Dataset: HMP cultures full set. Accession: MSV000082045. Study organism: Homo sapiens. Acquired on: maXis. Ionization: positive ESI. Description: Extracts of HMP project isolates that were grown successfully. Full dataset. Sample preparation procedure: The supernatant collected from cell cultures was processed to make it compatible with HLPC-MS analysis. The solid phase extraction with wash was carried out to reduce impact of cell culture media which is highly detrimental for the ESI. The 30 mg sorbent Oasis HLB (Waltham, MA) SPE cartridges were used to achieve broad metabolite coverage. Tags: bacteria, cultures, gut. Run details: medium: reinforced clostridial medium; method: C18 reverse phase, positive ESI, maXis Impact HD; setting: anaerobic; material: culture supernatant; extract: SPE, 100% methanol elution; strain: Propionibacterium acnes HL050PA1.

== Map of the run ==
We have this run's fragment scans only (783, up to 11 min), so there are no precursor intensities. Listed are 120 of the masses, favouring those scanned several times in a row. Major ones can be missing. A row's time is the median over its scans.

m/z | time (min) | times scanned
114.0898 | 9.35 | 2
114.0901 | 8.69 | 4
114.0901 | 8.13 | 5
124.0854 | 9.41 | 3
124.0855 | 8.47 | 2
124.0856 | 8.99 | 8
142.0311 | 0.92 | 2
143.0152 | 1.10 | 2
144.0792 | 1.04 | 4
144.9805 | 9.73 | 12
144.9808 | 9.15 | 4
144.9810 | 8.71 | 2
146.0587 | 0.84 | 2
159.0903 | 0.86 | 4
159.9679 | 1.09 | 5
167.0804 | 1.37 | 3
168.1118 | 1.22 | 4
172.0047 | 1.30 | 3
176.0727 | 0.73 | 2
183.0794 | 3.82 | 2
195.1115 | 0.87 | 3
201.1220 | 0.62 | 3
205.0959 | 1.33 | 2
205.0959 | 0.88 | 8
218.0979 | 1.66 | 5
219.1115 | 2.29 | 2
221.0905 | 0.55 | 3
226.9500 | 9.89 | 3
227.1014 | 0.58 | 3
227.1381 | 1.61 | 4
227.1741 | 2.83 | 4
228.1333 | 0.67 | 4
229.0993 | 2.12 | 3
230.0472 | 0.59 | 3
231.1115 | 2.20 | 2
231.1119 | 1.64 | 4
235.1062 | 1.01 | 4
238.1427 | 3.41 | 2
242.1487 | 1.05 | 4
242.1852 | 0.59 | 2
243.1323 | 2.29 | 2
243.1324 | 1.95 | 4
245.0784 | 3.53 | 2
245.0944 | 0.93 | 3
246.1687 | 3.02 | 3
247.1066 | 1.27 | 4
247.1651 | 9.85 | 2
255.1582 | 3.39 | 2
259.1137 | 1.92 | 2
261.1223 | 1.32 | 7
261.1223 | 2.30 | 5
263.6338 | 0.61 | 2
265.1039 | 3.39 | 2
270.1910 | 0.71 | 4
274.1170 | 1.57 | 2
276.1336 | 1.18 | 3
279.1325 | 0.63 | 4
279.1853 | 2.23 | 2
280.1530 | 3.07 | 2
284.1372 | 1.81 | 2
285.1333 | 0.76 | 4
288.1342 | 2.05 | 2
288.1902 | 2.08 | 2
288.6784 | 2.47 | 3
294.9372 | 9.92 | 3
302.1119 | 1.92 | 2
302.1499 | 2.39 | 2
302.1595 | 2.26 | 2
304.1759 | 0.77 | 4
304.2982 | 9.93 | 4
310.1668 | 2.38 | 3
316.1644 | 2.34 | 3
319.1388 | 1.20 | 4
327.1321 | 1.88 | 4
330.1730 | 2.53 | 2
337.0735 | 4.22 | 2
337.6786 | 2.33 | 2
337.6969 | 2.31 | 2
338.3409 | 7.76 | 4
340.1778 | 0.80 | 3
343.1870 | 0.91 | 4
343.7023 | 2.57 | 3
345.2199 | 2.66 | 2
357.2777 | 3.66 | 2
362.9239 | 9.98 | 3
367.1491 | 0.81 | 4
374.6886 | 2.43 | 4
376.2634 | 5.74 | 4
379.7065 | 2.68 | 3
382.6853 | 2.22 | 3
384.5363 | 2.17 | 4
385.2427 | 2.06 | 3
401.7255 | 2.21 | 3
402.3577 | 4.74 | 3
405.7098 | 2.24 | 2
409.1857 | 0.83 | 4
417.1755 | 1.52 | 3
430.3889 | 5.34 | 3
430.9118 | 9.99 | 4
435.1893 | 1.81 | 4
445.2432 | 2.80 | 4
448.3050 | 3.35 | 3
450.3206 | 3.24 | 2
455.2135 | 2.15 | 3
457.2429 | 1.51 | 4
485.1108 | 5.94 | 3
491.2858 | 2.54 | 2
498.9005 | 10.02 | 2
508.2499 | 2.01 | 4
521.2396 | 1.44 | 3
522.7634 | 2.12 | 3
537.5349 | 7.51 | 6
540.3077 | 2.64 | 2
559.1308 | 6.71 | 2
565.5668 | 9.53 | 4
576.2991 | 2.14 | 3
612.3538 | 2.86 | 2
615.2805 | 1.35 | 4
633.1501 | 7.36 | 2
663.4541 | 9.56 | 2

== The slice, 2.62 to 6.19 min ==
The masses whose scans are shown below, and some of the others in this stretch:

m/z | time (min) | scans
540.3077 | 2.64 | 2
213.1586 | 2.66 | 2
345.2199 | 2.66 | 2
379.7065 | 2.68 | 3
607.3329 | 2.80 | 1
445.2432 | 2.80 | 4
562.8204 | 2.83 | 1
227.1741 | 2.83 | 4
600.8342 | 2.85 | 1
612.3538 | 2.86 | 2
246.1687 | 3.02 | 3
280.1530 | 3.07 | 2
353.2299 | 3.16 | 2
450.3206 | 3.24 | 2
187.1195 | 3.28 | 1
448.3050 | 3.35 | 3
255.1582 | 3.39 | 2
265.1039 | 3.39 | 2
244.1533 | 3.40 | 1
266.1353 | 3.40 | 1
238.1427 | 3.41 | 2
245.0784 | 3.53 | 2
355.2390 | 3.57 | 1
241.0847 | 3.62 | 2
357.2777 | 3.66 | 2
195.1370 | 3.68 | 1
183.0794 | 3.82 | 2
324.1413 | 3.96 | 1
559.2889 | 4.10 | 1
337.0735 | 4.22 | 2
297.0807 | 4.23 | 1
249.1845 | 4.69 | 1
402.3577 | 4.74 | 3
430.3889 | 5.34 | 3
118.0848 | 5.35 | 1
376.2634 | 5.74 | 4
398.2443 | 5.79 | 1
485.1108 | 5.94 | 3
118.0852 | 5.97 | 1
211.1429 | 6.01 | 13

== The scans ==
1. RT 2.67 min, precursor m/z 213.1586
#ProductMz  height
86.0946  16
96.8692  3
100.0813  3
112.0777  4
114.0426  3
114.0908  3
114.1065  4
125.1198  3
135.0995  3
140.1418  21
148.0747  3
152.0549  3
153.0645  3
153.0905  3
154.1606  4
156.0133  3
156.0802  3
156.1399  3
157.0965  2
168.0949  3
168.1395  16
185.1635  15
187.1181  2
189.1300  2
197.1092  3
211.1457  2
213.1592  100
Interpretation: Precursor loses CO to 185.1635, C4H8 to 157.0965. Assigned ions: 185.1635 C10H21N2O+, 140.1418 C9H18N+. Ion formula probably C11H21N2O2+.

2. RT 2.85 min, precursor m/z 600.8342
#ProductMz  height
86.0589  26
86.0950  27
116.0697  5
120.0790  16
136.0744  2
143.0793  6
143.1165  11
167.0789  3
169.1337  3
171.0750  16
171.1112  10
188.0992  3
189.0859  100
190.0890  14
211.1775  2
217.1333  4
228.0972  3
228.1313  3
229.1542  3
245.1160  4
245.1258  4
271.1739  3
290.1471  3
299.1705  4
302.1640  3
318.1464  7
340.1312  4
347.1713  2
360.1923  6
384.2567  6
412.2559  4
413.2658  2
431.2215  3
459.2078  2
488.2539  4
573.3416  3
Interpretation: By mass alone: 116.0697 C5H10NO2+, 86.0950 C5H12N+, 86.0589 C4H8NO+. Possible markers: 86.0950 (leucine or isoleucine immonium).

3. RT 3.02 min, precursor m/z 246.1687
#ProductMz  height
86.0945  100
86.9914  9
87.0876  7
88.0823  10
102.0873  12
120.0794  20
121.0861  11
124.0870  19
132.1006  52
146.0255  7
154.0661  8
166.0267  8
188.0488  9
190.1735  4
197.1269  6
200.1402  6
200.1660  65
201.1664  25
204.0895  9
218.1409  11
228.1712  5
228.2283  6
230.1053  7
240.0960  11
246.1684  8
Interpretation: Fragments: 132.1006 C6H14NO2+, 121.0861 C5H13O3+, 120.0794 C8H10N+. The ion is C12H24NO4+.

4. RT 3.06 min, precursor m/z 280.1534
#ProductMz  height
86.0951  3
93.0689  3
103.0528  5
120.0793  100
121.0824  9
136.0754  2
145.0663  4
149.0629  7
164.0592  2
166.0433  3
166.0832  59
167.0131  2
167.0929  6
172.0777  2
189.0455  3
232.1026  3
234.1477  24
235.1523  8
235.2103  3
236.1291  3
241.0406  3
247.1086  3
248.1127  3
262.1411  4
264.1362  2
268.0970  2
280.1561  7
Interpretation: Precursor loses CH2O2 to 234.1477. The ion is C15H22NO4+. Class: Carboxylic acids and derivatives. This scan alone may not settle the call.

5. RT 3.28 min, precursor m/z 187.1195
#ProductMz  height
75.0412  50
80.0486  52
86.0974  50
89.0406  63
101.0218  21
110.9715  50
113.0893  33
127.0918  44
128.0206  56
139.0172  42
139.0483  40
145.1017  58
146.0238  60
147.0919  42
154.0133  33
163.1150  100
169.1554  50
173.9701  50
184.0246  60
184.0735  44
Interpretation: By mass alone: 86.0974 C5H12N+.

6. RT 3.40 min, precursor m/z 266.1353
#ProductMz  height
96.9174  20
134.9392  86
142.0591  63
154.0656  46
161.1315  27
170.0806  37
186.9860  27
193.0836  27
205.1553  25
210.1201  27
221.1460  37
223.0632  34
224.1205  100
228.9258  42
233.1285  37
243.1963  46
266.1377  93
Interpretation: Ion formula probably C12H21NNaO4+. Another ion of the same compound would help confirm this.

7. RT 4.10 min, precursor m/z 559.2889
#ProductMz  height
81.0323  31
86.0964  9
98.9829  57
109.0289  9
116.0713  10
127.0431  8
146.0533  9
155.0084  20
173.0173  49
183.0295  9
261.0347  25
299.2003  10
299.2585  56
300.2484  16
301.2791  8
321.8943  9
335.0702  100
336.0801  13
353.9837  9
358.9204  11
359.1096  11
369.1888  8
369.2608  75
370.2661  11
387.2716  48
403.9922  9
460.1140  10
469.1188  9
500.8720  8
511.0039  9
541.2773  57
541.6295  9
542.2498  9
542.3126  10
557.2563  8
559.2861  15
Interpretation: Precursor loses H2O to 541.2773. Fragments: 541.2773 C24H46O11P+, 369.2608 C21H37O5+, 335.0702 C9H20O11P+, 98.9829 H4O4P+. Probably LPI 15:0, C24H47O12P, as [M+H]+.

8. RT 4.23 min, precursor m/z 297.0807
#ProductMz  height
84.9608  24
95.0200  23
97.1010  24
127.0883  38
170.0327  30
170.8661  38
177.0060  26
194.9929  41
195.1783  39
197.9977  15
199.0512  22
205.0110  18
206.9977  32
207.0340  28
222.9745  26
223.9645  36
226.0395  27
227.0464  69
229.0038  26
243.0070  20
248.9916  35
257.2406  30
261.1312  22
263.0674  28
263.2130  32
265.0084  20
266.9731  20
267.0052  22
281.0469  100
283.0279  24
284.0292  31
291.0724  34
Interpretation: Ion formula probably C12H13F3N2NaO2+. This scan alone may not settle the call. Some main peaks are unassigned, so the spectrum may be mixed.

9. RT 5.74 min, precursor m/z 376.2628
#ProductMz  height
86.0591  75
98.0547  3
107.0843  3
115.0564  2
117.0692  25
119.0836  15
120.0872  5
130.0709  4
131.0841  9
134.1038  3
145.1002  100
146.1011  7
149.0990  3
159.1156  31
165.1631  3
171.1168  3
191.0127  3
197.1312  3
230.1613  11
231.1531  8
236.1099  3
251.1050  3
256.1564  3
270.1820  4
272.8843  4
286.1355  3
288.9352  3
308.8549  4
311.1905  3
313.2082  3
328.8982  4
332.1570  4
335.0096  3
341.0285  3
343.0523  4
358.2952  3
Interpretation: C26H34NO+; most likely C26H33NO as [M+H]+. No structure assigned. This scan alone may not settle the call.

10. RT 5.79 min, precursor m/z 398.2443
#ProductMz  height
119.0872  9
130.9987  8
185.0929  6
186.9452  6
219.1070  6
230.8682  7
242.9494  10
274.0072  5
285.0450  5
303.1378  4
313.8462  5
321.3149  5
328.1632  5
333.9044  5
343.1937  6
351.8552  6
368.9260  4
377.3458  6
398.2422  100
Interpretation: Elutes with scan 9, and the two masses fit one molecule, C26H33NO, as [M+H]+ there and [M+Na]+ here. The ion is then C26H33NNaO+.

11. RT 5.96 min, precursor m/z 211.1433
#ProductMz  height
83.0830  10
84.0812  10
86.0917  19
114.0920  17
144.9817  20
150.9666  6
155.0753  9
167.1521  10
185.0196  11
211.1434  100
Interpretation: Precursor loses CO2 to 167.1521. The ion is C11H19N2O2+. This scan alone may not settle the call.

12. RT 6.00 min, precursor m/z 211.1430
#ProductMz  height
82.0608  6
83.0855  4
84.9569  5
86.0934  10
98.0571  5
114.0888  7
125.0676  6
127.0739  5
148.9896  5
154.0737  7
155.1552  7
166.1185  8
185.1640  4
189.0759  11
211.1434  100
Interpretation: Assigned product ions: 127.0739 C7H11O2+, 83.0855 C6H11+. Ion formula probably C11H19N2O2+.

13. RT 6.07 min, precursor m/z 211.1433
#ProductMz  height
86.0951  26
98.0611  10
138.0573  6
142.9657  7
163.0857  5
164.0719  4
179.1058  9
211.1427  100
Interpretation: Assigned ions: 163.0857 C9H11N2O+, 86.0951 C5H12N+. C11H19N2O2+; most likely C11H18N2O2 as [M+H]+. No structure assigned.

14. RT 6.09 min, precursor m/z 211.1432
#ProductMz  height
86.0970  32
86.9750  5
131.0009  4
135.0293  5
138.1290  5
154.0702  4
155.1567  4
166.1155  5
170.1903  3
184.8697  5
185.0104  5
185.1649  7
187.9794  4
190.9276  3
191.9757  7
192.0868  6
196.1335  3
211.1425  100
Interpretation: The ion is C11H19N2O2+. This scan alone may not settle the call.

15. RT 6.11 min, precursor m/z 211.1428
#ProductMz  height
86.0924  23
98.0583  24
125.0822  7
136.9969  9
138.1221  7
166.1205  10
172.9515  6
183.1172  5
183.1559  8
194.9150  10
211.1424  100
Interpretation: Precursor loses CH3NO to 166.1205. The ion is C11H19N2O2+. This scan alone may not settle the call.

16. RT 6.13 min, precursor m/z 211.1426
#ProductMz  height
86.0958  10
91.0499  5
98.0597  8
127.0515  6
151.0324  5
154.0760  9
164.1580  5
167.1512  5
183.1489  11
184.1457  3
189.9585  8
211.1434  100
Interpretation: The ion is C11H19N2O2+. This scan alone may not settle the call.

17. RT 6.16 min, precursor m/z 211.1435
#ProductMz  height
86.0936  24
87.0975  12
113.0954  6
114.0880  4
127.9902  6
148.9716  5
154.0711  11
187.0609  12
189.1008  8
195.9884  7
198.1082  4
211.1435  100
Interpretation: Ion formula probably C11H19N2O2+.

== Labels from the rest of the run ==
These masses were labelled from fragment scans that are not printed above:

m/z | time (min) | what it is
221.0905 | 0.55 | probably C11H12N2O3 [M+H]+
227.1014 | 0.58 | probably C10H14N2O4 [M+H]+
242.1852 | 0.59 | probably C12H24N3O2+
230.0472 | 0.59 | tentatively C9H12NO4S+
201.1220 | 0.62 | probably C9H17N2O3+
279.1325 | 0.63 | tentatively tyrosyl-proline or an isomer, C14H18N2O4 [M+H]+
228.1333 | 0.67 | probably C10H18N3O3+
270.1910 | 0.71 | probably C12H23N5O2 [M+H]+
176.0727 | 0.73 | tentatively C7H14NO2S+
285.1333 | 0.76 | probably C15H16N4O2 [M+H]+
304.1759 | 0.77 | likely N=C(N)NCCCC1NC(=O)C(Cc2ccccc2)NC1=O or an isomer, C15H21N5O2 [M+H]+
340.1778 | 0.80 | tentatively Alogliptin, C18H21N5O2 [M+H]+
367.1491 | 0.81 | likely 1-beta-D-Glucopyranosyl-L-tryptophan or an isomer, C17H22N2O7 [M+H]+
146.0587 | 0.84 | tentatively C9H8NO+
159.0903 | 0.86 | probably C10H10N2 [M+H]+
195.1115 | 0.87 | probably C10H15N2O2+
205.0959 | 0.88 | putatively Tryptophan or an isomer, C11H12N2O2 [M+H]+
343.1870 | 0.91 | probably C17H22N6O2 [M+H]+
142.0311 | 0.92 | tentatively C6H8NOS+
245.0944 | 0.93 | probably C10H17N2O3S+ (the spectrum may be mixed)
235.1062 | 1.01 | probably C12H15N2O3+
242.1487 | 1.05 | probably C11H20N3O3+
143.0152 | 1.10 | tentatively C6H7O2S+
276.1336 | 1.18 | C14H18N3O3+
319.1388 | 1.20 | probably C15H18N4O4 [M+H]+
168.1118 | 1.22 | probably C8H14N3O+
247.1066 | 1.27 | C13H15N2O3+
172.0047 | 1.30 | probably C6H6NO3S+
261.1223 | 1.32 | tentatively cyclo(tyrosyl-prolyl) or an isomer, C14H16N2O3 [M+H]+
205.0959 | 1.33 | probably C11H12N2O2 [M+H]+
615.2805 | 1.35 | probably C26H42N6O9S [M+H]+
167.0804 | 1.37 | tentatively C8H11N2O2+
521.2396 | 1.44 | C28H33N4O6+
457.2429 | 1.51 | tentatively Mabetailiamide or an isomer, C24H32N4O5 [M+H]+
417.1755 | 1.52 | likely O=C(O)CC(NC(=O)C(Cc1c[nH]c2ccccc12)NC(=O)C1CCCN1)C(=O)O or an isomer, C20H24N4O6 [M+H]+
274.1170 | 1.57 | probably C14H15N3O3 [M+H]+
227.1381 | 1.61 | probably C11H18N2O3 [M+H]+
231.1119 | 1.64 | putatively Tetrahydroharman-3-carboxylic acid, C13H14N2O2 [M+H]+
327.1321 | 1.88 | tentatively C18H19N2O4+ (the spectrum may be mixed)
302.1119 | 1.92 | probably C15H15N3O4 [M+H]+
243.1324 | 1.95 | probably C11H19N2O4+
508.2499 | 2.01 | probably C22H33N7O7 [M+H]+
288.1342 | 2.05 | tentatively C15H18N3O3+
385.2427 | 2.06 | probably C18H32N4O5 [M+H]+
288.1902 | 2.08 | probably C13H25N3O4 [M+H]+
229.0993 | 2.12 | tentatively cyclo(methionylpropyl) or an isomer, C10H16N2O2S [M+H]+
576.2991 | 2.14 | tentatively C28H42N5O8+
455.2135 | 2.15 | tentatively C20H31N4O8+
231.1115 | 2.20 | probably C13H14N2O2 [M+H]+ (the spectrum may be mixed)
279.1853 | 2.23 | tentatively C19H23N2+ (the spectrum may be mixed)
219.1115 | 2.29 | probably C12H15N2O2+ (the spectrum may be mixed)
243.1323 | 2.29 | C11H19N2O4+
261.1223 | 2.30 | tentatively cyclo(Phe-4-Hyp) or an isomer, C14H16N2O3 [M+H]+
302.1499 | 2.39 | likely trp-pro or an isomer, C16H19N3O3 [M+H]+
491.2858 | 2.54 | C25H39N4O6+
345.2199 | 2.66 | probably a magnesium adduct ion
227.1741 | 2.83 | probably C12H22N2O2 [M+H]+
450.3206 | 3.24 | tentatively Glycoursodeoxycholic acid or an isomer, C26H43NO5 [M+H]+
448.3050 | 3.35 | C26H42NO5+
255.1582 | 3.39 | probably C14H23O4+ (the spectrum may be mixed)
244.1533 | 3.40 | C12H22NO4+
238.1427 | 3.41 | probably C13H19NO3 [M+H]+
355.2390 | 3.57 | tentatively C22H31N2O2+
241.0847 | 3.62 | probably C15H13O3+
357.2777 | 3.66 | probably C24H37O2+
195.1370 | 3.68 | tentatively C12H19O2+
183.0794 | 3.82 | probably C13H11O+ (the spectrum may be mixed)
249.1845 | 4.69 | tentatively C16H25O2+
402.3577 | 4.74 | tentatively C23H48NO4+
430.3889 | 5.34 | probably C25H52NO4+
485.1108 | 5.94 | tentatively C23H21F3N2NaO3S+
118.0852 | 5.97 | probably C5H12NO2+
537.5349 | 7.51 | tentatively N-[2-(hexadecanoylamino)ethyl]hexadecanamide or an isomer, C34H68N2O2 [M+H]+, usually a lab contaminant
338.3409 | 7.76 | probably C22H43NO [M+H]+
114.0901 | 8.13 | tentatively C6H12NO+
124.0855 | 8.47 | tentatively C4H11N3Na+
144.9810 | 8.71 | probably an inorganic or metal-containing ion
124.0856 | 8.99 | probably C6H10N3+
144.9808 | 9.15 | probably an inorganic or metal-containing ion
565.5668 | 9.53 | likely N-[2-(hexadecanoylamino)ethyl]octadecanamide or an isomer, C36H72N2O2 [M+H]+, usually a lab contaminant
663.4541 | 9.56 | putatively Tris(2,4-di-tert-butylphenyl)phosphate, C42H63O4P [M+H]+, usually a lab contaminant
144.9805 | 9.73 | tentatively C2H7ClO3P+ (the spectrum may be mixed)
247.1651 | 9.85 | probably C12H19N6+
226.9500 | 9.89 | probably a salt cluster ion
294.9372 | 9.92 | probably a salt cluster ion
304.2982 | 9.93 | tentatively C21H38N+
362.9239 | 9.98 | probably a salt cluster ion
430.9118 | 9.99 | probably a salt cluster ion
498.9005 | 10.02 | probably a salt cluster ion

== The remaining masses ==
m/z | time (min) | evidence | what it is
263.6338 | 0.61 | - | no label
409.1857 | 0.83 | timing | probably [2M+H]+ of the molecule that gives 205.0959 (putatively Tryptophan or an isomer)
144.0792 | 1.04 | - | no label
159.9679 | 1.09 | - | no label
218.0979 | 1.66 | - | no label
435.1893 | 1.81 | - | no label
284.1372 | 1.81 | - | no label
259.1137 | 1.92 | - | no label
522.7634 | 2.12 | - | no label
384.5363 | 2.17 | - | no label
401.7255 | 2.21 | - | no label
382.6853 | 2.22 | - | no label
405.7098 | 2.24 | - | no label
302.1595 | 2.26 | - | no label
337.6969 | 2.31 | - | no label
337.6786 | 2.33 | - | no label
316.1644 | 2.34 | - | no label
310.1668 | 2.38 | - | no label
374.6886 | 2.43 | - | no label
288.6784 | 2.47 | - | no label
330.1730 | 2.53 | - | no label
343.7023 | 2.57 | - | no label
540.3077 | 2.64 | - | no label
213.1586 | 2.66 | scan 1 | tentatively C11H21N2O2+
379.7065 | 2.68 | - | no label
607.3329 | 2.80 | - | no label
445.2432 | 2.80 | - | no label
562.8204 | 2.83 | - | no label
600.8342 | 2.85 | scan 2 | no label
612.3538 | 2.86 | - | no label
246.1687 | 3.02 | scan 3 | probably C12H24NO4+
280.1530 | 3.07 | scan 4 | probably C15H22NO4+
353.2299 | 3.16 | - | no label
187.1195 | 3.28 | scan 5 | no label
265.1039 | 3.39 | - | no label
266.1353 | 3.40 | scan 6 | tentatively C12H21NNaO4+
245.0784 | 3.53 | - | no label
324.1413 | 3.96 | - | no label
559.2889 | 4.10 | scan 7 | likely LPI 15:0, C24H47O12P [M+H]+
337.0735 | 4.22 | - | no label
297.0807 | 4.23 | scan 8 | tentatively C12H13F3N2NaO2+ (the spectrum may be mixed)
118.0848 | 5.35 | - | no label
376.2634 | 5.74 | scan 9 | probably C26H33NO [M+H]+
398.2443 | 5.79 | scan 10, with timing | probably [M+Na]+ of the molecule that gives 376.2634 (C26H33NO)
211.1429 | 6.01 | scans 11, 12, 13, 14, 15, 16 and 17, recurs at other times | probably C11H18N2O2 [M+H]+ (perhaps background, or a peak's tail)
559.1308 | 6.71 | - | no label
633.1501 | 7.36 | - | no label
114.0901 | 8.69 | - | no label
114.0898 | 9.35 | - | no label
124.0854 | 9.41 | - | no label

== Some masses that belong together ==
- At 0.88 min, 2 masses probably come from one molecule, putatively Tryptophan or an isomer (C11H12N2O2): 205.0959 [M+H]+ and 409.1857 [2M+H]+.
- At 5.74 min, 2 masses probably come from one molecule, C26H33NO: 376.2634 [M+H]+ and 398.2443 [M+Na]+.